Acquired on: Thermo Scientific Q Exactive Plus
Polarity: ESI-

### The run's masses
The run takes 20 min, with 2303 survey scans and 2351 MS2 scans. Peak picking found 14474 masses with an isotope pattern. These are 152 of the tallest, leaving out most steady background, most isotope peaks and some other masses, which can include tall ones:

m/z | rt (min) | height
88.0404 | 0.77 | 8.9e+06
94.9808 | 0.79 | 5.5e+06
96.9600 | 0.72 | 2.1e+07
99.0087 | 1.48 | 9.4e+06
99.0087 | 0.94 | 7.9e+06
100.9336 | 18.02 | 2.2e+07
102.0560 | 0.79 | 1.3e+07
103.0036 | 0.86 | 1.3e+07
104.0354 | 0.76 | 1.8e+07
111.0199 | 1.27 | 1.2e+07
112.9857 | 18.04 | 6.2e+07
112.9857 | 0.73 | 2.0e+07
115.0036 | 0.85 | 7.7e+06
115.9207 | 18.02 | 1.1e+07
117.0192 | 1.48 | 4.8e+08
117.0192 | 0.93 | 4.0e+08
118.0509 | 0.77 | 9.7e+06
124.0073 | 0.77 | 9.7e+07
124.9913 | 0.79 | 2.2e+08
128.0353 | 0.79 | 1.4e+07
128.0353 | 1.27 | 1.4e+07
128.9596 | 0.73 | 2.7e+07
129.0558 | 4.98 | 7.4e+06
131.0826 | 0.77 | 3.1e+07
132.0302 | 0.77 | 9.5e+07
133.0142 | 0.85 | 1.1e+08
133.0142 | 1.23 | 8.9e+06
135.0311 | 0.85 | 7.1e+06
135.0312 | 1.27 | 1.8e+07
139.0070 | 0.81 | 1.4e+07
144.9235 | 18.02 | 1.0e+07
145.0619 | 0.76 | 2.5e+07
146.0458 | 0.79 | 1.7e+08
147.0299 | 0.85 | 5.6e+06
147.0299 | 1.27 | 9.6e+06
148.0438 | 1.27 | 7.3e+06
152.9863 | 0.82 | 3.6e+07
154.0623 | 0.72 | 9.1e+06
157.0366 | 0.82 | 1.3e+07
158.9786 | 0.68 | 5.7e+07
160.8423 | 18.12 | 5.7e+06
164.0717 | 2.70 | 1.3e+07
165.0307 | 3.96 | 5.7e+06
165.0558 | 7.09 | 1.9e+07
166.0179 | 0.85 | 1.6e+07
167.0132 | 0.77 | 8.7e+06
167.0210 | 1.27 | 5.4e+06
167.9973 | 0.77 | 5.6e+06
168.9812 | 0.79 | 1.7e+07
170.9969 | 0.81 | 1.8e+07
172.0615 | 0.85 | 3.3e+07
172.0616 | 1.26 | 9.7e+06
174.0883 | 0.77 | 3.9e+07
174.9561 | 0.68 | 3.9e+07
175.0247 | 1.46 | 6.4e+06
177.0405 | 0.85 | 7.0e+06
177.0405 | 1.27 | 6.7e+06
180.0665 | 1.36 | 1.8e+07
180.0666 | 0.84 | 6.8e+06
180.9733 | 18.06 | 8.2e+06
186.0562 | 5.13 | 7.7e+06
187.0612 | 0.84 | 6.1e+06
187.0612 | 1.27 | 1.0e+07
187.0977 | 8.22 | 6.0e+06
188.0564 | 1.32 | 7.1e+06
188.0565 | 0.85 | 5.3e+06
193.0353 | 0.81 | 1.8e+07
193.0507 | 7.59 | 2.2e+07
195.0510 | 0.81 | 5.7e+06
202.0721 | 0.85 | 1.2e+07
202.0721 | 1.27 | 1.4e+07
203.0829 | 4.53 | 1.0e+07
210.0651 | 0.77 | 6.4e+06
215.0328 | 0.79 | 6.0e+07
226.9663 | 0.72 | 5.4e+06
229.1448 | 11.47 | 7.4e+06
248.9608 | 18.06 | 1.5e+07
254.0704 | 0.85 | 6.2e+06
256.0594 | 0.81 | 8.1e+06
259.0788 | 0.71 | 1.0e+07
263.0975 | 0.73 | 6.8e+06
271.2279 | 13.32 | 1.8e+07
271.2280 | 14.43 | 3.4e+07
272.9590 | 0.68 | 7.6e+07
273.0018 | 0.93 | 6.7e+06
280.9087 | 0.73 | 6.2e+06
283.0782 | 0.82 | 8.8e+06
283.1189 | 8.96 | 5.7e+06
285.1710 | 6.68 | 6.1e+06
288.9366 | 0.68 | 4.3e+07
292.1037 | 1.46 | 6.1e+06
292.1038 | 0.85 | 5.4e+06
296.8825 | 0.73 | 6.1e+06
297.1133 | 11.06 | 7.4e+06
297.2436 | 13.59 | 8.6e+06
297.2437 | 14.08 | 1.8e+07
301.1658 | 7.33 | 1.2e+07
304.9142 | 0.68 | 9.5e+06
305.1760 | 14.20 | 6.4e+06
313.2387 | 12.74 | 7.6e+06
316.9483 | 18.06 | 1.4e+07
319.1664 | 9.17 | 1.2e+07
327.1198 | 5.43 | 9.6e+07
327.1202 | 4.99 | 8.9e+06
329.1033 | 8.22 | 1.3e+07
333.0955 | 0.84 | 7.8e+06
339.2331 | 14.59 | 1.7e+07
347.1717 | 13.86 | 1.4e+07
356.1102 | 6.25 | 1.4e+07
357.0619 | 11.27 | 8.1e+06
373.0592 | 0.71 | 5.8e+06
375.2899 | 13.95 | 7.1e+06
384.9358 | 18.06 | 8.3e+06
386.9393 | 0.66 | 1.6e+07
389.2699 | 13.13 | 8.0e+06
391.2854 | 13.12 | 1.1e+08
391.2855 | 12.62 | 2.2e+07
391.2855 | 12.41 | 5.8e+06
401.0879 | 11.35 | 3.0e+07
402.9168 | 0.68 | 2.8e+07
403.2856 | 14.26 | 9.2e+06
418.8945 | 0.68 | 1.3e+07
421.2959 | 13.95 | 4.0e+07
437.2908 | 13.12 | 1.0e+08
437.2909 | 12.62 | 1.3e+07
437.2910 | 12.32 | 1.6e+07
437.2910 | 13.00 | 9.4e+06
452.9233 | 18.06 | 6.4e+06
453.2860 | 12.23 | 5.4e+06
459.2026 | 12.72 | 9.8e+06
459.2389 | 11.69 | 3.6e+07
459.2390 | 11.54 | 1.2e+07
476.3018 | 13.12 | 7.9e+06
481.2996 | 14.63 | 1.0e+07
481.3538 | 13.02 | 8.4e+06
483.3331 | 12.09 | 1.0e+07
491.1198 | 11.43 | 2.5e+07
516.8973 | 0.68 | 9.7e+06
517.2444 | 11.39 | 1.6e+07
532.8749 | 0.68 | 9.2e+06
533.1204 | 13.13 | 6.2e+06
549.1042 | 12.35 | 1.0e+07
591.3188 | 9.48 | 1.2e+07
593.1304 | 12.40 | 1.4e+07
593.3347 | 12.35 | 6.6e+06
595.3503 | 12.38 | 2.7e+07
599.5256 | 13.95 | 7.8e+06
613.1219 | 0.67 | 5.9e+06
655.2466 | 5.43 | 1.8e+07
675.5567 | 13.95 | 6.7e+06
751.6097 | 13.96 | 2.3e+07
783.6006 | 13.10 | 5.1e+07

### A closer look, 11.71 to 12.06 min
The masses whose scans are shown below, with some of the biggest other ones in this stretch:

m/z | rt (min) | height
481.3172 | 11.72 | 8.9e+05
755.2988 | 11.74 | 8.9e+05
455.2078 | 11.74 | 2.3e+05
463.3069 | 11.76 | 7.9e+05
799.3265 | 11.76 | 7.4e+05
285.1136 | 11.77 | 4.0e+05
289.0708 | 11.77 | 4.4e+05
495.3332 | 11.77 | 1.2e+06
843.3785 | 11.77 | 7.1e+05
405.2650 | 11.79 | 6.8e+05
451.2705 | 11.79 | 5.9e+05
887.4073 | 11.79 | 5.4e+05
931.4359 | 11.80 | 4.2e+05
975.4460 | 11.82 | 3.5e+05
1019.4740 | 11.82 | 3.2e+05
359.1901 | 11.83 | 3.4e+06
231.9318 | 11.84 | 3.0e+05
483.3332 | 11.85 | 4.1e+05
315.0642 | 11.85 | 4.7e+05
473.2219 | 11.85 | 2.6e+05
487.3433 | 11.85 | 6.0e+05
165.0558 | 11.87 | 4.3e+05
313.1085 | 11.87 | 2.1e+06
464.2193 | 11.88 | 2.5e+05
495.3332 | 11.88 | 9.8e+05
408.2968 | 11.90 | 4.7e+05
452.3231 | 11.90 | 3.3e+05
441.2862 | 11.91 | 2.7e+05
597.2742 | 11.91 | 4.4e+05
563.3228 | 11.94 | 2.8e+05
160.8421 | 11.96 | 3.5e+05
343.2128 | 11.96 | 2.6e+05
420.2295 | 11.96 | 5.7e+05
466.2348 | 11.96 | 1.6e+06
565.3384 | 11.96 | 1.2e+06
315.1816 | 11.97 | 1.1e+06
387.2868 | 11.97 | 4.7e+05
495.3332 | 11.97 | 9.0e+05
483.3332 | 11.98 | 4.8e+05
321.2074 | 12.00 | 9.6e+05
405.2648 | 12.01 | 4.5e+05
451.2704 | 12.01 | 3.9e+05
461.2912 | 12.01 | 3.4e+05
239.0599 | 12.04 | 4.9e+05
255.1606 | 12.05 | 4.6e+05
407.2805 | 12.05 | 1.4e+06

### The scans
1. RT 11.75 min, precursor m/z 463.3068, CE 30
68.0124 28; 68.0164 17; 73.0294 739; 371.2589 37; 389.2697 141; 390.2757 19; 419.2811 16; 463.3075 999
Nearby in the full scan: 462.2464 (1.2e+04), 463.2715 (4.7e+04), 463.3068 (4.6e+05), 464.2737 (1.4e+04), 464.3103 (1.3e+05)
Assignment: Ion formula C27H43O6-; adduct and structure open. (p = 1.00).
Assigned peaks:
- 73.0294 C3H5O2-
- 371.2589 C24H35O3- (C3H8O3 lost)
- 389.2697 C24H37O4- (C3H6O2 lost)
- 463.3075 precursor

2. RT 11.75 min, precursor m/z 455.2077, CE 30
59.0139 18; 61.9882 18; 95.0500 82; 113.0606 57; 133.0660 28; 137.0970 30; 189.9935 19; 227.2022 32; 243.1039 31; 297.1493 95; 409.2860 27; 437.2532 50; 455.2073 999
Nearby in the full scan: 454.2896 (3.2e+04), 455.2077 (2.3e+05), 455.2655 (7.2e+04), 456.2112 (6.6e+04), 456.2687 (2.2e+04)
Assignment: Ion formula probably C26H31O7-. (p = 0.81).
Assigned peaks:
- 59.0139 C2H3O2-
- 95.0500 C6H7O-
- 113.0606 C6H9O2-
- 133.0660 C9H9O-
- 137.0970 C9H13O-
- 297.1493 C19H21O3- (C7H10O4 lost)
- 455.2073 precursor

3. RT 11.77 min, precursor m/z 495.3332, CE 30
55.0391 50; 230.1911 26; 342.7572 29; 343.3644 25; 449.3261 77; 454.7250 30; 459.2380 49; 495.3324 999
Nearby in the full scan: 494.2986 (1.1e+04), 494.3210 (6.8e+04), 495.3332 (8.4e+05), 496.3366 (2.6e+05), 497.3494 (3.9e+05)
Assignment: Ion formula probably C28H47O7-.

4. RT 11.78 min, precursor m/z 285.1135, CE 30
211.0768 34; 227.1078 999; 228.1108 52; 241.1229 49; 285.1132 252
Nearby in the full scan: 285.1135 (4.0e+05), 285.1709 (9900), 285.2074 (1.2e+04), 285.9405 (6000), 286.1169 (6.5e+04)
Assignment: Ion C17H17O4-, likely [M-H]- of C17H18O4; structure open. (p = 0.80).
Assigned peaks:
- 227.1078 C15H15O2- (C2H2O2 lost)
- 241.1229 C16H17O2- (CO2 lost)
- 285.1132 precursor
Possible structures for C17H18O4 [M-H]- (probability):
- 14% 2-[4-[2-(4-hydroxyphenyl)propan-2-yl]phenoxy]acetic acid, CC(C)(c1ccc(O)cc1)c1ccc(OCC(=O)O)cc1
- 86% not listed

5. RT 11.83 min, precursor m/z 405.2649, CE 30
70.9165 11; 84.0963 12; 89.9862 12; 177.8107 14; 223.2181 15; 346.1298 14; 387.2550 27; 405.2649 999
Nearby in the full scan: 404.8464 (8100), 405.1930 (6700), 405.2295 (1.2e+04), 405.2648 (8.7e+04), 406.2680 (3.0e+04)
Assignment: Ion formula probably C24H37O5-.

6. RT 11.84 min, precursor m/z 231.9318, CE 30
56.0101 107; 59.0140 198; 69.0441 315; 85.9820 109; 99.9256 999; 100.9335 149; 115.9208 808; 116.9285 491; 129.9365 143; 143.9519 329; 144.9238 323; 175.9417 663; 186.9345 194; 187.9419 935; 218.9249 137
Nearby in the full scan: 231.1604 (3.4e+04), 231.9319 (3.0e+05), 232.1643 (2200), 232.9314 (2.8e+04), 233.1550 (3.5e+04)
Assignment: Reads as inorganic or metal-containing ion. (p = 0.80)

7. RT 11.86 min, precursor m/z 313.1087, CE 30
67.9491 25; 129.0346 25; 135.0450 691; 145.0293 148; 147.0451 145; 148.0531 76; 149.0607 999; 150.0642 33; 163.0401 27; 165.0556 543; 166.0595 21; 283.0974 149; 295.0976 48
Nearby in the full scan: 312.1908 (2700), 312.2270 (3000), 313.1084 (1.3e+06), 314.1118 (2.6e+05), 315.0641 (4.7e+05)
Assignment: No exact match. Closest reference: 3-[(2S,3R)-2-(3,4-Dihydroxyphenyl)-2,3-dihydro-7-hydroxy-3-(hydroxymethyl)-5-benzofuranyl]-2-propenal, O=CC=Cc1cc(O)c2c(c1)C(CO)C(c1ccc(O)c(O)c1)O2 ([M-H]- 327.0874), shifted by -13.9793 (+H2 -O). Ion C18H17O5-, neutral C18H18O5. Reads as a carbonyl reduced to CH2. The formula is firmer than the structure.
Assigned peaks:
- 129.0346 C9H5O- (C9H12O4 lost)
- 135.0450 C8H7O2- (C10H10O3 lost)
- 147.0451 C9H7O2- (C9H10O3 lost)
- 149.0607 C9H9O2- (C9H8O3 lost)
- 163.0401 C9H7O3- (C9H10O2 lost)
- 165.0556 C9H9O3- (C9H8O2 lost)
- 283.0974 C17H15O4- (CH2O lost)
- 295.0976 C18H15O4- (H2O lost)

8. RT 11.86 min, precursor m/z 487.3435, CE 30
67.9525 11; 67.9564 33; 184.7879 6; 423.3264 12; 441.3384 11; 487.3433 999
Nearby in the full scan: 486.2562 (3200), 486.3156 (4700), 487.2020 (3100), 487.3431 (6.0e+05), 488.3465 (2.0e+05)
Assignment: Ion formula C30H47O5-; adduct and structure open.

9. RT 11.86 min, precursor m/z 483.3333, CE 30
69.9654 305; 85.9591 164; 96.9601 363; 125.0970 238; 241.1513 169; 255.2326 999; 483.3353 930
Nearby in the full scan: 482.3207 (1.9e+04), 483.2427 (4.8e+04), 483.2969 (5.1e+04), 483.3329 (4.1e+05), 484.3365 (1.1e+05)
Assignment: Ion formula probably C27H47O7-. (p = 0.68).
Assigned peaks:
- 125.0970 C8H13O-
- 255.2326 C16H31O2-
- 483.3353 precursor

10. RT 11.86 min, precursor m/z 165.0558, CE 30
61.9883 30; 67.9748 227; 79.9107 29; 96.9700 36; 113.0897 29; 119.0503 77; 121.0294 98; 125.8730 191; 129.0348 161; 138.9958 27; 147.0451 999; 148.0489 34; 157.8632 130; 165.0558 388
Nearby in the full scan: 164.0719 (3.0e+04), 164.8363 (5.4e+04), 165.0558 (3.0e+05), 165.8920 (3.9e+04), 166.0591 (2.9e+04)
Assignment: Ion formula probably C9H9O3-. Possibly formed in the source. (p = 0.87).
Assigned peaks:
- 119.0503 C8H7O- (CH2O2 lost)
- 121.0294 C7H5O2- (C2H4O lost)
- 129.0348 C9H5O- (2 H2O lost)
- 147.0451 C9H7O2- (H2O lost)
- 165.0558 precursor

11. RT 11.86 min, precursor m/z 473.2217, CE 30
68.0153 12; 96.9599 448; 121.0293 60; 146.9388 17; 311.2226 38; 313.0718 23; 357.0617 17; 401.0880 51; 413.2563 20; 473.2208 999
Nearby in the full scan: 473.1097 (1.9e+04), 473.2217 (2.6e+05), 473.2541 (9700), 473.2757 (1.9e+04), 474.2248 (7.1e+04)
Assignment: Ion formula probably C23H37O8S-. Another ion of the same compound would help confirm this. (p = 0.62).
Assigned peaks:
- 96.9599 HO4S-
- 121.0293 C7H5O2-
- 311.2226 C18H31O4- (C5H6O4S lost)
- 473.2208 precursor

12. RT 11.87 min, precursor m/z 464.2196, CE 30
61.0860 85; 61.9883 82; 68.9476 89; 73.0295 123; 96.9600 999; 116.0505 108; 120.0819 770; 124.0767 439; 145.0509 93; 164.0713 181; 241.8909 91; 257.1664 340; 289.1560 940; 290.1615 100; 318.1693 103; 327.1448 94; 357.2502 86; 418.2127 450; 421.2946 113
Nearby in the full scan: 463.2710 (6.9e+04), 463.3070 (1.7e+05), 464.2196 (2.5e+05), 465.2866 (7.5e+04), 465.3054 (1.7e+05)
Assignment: Ion formula C26H30N3O5-; adduct and structure open. (p = 0.94).
Assigned peaks:
- 73.0295 C3H5O2-
- 116.0505 C8H6N-
- 120.0819 C8H10N-
- 124.0767 C7H10NO-
- 145.0509 C6H9O4-
- 164.0713 C9H10NO2-
- 257.1664 C16H21N2O-
- 289.1560 C16H21N2O3- (C10H9NO2 lost)
- 418.2127 C25H28N3O3- (CH2O2 lost)

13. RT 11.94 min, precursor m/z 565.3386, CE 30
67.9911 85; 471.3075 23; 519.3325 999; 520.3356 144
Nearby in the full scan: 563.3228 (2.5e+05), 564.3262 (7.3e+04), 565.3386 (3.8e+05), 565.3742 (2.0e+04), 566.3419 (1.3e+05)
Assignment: Ion formula probably C31H49O9-. (p = 0.83).
Assigned peaks:
- 519.3325 C30H47O7- (CH2O2 lost)

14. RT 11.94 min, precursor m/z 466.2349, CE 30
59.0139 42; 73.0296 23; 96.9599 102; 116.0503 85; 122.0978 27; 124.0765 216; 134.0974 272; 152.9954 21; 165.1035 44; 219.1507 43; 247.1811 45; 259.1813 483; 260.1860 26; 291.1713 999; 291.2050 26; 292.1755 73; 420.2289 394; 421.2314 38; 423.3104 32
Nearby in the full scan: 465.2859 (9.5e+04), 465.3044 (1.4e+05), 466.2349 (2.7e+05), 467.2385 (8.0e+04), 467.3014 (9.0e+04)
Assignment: Ion formula C26H32N3O5-; adduct and structure open. (p = 0.97).
Assigned peaks:
- 59.0139 C2H3O2-
- 116.0503 C8H6N-
- 124.0765 C7H10NO-
- 134.0974 C9H12N-
- 165.1035 C9H13N2O-
- 219.1507 C13H19N2O-
- 247.1811 C15H23N2O-
- 259.1813 C16H23N2O-
- 291.1713 C16H23N2O3- (C10H9NO2 lost)
- 420.2289 C25H30N3O3- (CH2O2 lost)

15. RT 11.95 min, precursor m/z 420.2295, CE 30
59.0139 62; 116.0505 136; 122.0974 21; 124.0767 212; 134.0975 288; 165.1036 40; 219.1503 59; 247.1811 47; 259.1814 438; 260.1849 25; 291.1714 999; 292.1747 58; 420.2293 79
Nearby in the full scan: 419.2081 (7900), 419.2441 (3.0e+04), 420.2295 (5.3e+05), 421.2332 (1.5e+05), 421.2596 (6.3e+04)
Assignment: Appears at about the same time as scan 14, which has this ion among its fragments, so it may be a piece broken off in the ion source. From this scan alone: The ion is best explained as C25H30N3O3-.
Assigned peaks:
- 59.0139 C2H3O2-
- 116.0505 C8H6N-
- 124.0767 C7H10NO-
- 134.0975 C9H12N-
- 219.1503 C13H19N2O-
- 247.1811 C15H23N2O- (C10H7NO2 lost)
- 259.1814 C16H23N2O- (C9H7NO2 lost)
- 291.1714 C16H23N2O3- (C9H7N lost)
- 420.2293 precursor

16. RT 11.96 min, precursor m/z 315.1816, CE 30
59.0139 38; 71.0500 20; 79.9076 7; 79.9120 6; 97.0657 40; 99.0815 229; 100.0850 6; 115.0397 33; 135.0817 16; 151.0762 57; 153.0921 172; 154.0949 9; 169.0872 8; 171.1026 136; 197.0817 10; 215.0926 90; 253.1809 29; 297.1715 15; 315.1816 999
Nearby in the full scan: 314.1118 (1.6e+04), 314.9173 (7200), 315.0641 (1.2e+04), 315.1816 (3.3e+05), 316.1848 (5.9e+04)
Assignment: Ion C16H27O6-, likely [M-H]- of C16H28O6; structure open. (p = 0.98).
Assigned peaks:
- 59.0139 C2H3O2-
- 71.0500 C4H7O-
- 97.0657 C6H9O-
- 99.0815 C6H11O-
- 115.0397 C5H7O3-
- 135.0817 C9H11O- (C7H16O5 lost)
- 151.0762 C9H11O2- (C7H16O4 lost)
- 153.0921 C9H13O2- (C7H14O4 lost)
- 171.1026 C9H15O3- (C7H12O3 lost)
- 197.0817 C10H13O4- (C6H14O2 lost)
- 215.0926 C10H15O5- (C6H12O lost)
- 253.1809 C15H25O3- (CH2O3 lost)
- 315.1816 precursor

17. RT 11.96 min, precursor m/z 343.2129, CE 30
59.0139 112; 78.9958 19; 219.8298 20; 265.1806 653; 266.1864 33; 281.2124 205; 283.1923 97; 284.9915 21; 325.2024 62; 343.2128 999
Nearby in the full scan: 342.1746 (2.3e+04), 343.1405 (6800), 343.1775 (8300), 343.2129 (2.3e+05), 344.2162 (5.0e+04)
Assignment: Ion formula C18H31O6-; adduct and structure open. (p = 1.00).
Assigned peaks:
- 59.0139 C2H3O2-
- 265.1806 C16H25O3- (C2H6O3 lost)
- 281.2124 C17H29O3- (CH2O3 lost)
- 325.2024 C18H29O5- (H2O lost)
- 343.2128 precursor

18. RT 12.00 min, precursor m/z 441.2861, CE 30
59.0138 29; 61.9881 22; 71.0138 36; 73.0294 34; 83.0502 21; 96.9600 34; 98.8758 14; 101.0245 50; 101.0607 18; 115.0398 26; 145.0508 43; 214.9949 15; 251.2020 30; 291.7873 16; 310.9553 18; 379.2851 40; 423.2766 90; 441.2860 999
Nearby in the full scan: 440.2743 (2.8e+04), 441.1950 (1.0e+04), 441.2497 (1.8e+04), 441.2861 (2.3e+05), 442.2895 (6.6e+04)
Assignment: Ion formula C24H41O7-; adduct and structure open. (p = 0.99).
Assigned peaks:
- 59.0138 C2H3O2-
- 71.0138 C3H3O2-
- 73.0294 C3H5O2-
- 83.0502 C5H7O-
- 101.0245 C4H5O3-
- 101.0607 C5H9O2-
- 115.0398 C5H7O3-
- 145.0508 C6H9O4-
- 251.2020 C16H27O2- (C8H14O5 lost)
- 379.2851 C23H39O4- (CH2O3 lost)
- 441.2860 precursor

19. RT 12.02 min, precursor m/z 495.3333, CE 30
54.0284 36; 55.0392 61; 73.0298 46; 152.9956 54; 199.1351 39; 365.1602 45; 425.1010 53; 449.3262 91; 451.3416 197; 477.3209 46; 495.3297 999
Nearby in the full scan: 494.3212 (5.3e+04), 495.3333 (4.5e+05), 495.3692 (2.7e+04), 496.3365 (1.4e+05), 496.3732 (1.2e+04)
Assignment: Ion formula C28H47O7-; adduct and structure open. (p = 0.92).
Assigned peaks:
- 73.0298 C3H5O2-
- 449.3262 C27H45O5- (CH2O2 lost)
- 451.3416 C27H47O5- (CO2 lost)
- 477.3209 C28H45O6- (H2O lost)
- 495.3297 precursor

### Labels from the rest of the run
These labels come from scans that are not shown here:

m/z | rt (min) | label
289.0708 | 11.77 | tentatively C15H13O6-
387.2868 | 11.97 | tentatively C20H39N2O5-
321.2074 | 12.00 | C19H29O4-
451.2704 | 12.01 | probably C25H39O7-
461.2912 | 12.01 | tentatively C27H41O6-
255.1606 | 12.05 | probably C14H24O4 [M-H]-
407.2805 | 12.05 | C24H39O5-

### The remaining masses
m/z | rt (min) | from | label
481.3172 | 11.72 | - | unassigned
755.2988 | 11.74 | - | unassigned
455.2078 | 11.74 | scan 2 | tentatively C26H31O7-
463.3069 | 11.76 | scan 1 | C27H43O6-
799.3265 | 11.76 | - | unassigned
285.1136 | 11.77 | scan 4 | probably C17H18O4 [M-H]-
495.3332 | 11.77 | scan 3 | tentatively C28H47O7-
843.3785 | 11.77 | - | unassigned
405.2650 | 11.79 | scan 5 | tentatively C24H37O5-
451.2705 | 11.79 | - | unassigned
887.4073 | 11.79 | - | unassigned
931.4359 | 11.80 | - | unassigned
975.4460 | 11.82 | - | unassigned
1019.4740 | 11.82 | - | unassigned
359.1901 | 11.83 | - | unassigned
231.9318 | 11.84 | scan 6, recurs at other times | probably an inorganic or metal-containing ion (perhaps background, or a peak's tail)
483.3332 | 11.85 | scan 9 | tentatively C27H47O7-
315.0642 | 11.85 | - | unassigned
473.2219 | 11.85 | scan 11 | tentatively C23H37O8S-
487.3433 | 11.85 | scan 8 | probably C30H47O5-
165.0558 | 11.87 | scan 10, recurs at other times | tentatively C9H9O3- (perhaps background, or a peak's tail)
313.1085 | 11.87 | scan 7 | probably C18H18O5 [M-H]-
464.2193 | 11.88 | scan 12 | C26H30N3O5-
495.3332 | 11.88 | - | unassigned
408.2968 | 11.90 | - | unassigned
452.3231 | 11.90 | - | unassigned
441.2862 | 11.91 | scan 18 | C24H41O7-
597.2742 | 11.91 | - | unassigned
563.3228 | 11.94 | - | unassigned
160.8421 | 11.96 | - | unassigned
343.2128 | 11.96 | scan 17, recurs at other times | C18H31O6- (perhaps background, or a peak's tail)
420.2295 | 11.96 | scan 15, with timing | C25H30N3O3-, probably an in-source fragment of the molecule that gives 466.2348 (C26H32N3O5-)
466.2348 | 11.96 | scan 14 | C26H32N3O5-
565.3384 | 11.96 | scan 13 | tentatively C31H49O9-
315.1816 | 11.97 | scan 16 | probably C16H28O6 [M-H]-
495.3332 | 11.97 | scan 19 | C28H47O7-
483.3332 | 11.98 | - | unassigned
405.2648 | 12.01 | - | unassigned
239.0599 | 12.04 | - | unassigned